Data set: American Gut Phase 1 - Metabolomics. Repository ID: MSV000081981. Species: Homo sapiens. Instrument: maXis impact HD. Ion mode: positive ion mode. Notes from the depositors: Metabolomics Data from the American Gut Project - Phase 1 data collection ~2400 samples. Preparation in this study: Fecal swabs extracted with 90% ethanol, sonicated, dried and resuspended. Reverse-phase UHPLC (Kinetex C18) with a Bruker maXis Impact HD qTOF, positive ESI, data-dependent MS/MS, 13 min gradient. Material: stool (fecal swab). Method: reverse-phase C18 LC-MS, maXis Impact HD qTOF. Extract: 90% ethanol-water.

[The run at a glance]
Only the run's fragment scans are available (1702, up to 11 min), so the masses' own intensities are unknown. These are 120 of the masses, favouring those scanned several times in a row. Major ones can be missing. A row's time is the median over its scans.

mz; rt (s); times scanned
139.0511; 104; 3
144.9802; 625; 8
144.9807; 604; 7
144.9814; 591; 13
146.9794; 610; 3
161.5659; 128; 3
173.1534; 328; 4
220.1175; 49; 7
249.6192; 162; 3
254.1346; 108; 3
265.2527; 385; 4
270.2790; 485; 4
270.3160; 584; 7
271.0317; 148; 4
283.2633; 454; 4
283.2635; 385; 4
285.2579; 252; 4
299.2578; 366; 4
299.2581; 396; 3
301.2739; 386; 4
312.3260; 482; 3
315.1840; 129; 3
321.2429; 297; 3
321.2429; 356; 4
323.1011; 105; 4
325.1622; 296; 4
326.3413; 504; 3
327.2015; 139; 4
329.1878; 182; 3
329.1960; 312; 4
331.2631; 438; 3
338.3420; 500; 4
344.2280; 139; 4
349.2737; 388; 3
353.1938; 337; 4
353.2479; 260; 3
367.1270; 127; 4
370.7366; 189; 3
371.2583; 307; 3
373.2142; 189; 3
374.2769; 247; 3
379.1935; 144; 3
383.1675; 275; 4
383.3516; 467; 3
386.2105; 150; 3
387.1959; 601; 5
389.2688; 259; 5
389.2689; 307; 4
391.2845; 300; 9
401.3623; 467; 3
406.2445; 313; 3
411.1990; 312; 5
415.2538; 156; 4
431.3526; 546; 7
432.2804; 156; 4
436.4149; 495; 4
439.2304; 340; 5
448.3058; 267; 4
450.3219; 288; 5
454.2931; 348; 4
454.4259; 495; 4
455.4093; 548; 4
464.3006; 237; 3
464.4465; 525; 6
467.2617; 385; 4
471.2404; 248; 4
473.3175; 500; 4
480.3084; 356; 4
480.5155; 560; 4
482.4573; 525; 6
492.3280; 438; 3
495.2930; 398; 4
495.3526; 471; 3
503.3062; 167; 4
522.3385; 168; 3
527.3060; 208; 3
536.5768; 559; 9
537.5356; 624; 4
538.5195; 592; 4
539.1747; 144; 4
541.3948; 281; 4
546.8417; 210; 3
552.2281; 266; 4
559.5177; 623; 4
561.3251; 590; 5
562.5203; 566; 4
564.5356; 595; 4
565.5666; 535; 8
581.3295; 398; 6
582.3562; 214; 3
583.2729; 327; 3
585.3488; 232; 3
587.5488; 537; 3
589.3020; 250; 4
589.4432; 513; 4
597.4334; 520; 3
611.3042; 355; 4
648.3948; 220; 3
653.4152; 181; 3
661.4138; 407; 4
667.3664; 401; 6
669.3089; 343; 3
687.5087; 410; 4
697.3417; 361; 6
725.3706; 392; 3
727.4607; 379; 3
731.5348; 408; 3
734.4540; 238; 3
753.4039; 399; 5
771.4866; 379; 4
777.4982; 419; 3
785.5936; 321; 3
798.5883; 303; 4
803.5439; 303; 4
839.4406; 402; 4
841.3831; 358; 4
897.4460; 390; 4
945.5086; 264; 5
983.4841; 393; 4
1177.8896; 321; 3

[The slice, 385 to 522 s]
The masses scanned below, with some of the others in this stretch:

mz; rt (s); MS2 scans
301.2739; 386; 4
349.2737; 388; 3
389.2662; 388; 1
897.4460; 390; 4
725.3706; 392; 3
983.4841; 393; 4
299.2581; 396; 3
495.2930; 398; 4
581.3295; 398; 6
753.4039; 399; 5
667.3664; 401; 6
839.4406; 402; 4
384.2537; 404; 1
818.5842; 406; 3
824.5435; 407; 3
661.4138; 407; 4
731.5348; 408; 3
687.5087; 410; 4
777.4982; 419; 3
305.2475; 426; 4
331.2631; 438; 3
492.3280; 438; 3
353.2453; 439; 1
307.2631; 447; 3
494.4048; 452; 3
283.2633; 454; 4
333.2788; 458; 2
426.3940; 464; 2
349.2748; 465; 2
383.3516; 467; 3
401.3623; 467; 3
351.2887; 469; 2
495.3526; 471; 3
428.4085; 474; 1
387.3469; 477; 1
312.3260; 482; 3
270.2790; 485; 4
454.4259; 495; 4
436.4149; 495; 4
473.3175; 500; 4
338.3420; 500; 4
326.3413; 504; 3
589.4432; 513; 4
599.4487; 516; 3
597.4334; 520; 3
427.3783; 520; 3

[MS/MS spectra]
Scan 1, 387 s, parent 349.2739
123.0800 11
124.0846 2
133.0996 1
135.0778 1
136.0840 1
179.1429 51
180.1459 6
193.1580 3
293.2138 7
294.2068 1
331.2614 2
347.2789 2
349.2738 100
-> C22H37O3+; most likely C22H36O3 as [M+H]+. No structure assigned. A better scan would help confirm this. Estimated probability 0.78.
Peak assignments: 349.2738 = precursor; 193.1580 = C13H21O+; 179.1429 = C12H19O+; 123.0800 = C8H11O+

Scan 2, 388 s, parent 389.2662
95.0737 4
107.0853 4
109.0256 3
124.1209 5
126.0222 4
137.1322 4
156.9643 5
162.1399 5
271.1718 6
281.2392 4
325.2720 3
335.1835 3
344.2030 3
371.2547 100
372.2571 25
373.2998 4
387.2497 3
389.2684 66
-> Candidate ion formulas, none certain: C22H38NaO4+, score 0.89. If right, neutral C22H38O4, [M+Na]+. Mass differences fit H2O to 371.2547.

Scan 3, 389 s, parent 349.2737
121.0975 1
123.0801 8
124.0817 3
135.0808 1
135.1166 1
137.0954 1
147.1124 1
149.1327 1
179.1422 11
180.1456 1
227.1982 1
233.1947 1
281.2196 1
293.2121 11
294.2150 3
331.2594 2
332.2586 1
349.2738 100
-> C22H37O3+; most likely C22H36O3 as [M+H]+. No structure assigned. A better scan would help confirm this. Estimated probability 0.89.
Peak assignments: 349.2738 = precursor; 179.1422 = C12H19O+; 149.1327 = C11H17+; 137.0954 = C9H13O+; 135.1166 = C10H15+; 135.0808 = C9H11O+; 123.0801 = C8H11O+
Ranked candidates for C22H36O3 [M+H]+: 12,15-Epoxy-13,14-dimethyleicosa-10,12,14-trienoic acid, CCCCCc1oc(C=CCCCCCCCCC(=O)O)c(C)c1C 45%; 10-(4-octylfuran-3-yl)dec-8-enoic acid, CCCCCCCCc1cocc1CC=CCCCCCCC(=O)O 4%; something else 51%

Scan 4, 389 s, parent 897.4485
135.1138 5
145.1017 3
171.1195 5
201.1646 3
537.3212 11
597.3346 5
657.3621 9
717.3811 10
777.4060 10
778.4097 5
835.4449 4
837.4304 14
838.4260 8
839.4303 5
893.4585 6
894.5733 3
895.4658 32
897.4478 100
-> Mass differences fit C6H12O6 to 717.3811.

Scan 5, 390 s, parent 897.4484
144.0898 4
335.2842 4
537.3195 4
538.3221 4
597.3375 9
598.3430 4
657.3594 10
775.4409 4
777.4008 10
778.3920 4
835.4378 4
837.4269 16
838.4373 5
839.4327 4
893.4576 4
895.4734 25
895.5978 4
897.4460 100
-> Best ion formula, uncertain: C43H70NaO18+. A better scan would help confirm this.

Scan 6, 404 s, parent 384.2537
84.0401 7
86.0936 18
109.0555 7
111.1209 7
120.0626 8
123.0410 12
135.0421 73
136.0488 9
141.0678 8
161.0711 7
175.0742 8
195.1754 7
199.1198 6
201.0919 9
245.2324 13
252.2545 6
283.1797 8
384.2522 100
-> Composition C24H34NO3+; not identified further. Much of the strong signal is not assigned to this ion.

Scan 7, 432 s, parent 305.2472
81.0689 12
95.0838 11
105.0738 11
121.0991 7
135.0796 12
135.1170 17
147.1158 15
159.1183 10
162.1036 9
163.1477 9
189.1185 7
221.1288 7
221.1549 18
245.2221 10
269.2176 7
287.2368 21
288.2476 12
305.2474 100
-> Composition C20H33O2+; not identified further.

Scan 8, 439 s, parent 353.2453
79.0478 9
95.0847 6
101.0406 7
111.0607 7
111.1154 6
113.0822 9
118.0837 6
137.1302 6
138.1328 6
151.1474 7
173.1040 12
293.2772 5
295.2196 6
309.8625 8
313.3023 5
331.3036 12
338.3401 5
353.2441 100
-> Composition C22H34NaO2+; not identified further. This ion alone may not settle the call.

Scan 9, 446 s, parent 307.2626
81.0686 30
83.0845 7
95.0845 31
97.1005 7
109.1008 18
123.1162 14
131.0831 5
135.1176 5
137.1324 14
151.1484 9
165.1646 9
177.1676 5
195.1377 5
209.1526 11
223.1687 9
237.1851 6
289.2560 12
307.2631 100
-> C20H35O2+; most likely C20H34O2 as [M+H]+. No structure assigned. Estimated probability 0.79.
Peak assignments: 307.2631 = precursor; 223.1687 = C14H23O2+ loss of C6H12; 209.1526 = C13H21O2+ loss of C7H14; 195.1377 = C12H19O2+; 151.1484 = C11H19+; 137.1324 = C10H17+; 123.1162 = C9H15+; 109.1008 = C8H13+; 97.1005 = C7H13+; 95.0845 = C7H11+; 83.0845 = C6H11+; 81.0686 = C6H9+

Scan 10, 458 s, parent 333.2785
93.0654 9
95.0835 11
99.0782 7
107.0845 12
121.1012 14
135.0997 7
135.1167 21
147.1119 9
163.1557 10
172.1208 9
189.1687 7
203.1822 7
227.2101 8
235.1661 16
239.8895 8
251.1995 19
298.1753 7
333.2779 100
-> Best ion formula, uncertain: C22H37O2+.

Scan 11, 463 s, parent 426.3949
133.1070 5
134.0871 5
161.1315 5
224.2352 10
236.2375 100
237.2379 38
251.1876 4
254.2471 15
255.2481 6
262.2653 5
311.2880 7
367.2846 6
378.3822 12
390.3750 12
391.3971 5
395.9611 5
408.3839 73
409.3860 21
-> Best ion formula, uncertain: C26H52NO3+.

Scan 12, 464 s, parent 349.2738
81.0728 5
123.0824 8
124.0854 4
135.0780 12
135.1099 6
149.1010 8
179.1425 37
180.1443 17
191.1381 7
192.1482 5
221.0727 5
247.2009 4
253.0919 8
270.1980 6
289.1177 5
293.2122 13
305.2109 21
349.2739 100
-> Best ion formula, uncertain: C22H37O3+.

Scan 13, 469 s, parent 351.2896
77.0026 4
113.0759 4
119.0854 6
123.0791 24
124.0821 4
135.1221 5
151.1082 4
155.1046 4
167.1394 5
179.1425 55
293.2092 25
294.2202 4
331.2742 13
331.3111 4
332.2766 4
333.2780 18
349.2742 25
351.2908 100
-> Mass differences fit H2O to 333.2780. Fragments with one fitting formula: 119.0854 C9H11+.

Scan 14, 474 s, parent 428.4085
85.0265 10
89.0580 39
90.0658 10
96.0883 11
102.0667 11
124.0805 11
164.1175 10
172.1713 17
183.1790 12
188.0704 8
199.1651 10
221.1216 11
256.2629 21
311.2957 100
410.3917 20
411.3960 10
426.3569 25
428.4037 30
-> Best ion formula, uncertain: C26H54NO3+. A better scan would help confirm this.

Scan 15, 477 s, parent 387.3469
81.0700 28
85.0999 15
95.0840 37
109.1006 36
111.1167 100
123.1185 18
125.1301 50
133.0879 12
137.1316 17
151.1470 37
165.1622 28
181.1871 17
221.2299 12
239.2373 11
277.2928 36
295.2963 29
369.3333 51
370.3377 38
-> Fragments with one fitting formula: 137.1316 C10H17+, 111.1167 C8H15+, 109.1006 C8H13+, 81.0700 C6H9+.

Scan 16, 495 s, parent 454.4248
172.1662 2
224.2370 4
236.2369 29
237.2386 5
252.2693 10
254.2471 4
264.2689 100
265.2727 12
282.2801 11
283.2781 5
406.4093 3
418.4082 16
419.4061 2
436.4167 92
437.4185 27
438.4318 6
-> Composition C28H56NO3+; not identified further. A better scan would help confirm this.

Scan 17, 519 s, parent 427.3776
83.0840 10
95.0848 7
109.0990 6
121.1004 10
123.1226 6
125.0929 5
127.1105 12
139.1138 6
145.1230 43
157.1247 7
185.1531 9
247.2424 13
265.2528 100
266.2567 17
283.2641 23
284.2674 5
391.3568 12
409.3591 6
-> Best ion formula, uncertain: C26H51O4+. A better scan would help confirm this.

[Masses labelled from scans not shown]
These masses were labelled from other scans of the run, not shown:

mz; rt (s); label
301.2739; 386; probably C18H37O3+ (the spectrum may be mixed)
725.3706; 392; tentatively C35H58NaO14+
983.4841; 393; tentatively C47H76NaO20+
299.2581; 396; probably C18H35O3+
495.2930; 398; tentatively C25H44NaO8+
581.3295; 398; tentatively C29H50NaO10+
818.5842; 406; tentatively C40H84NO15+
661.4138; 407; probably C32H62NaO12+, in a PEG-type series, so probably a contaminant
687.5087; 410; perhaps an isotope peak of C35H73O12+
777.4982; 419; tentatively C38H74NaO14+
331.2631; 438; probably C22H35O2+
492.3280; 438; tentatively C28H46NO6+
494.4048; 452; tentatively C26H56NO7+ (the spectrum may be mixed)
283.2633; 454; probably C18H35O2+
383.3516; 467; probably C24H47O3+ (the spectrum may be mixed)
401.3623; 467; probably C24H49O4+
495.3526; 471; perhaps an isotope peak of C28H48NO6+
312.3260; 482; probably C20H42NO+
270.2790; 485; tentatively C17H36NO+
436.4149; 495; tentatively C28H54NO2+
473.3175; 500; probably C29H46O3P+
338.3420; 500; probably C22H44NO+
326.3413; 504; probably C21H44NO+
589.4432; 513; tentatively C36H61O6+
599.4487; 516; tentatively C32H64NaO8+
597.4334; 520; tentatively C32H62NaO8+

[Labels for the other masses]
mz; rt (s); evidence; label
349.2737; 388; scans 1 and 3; probably C22H36O3 [M+H]+
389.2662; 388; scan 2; not assigned
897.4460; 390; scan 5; tentatively C43H70NaO18+
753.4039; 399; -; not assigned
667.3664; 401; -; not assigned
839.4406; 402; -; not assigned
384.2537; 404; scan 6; probably C24H34NO3+ (the spectrum may be mixed)
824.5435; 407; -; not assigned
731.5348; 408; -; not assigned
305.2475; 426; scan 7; probably C20H33O2+
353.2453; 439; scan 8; probably C22H34NaO2+
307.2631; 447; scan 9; probably C20H34O2 [M+H]+
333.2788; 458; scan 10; tentatively C22H37O2+
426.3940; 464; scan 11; tentatively C26H52NO3+
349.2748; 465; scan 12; tentatively C22H37O3+
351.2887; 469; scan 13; not assigned
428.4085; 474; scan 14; tentatively C26H54NO3+
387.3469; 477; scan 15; not assigned
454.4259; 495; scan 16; probably C28H56NO3+
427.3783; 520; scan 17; tentatively C26H51O4+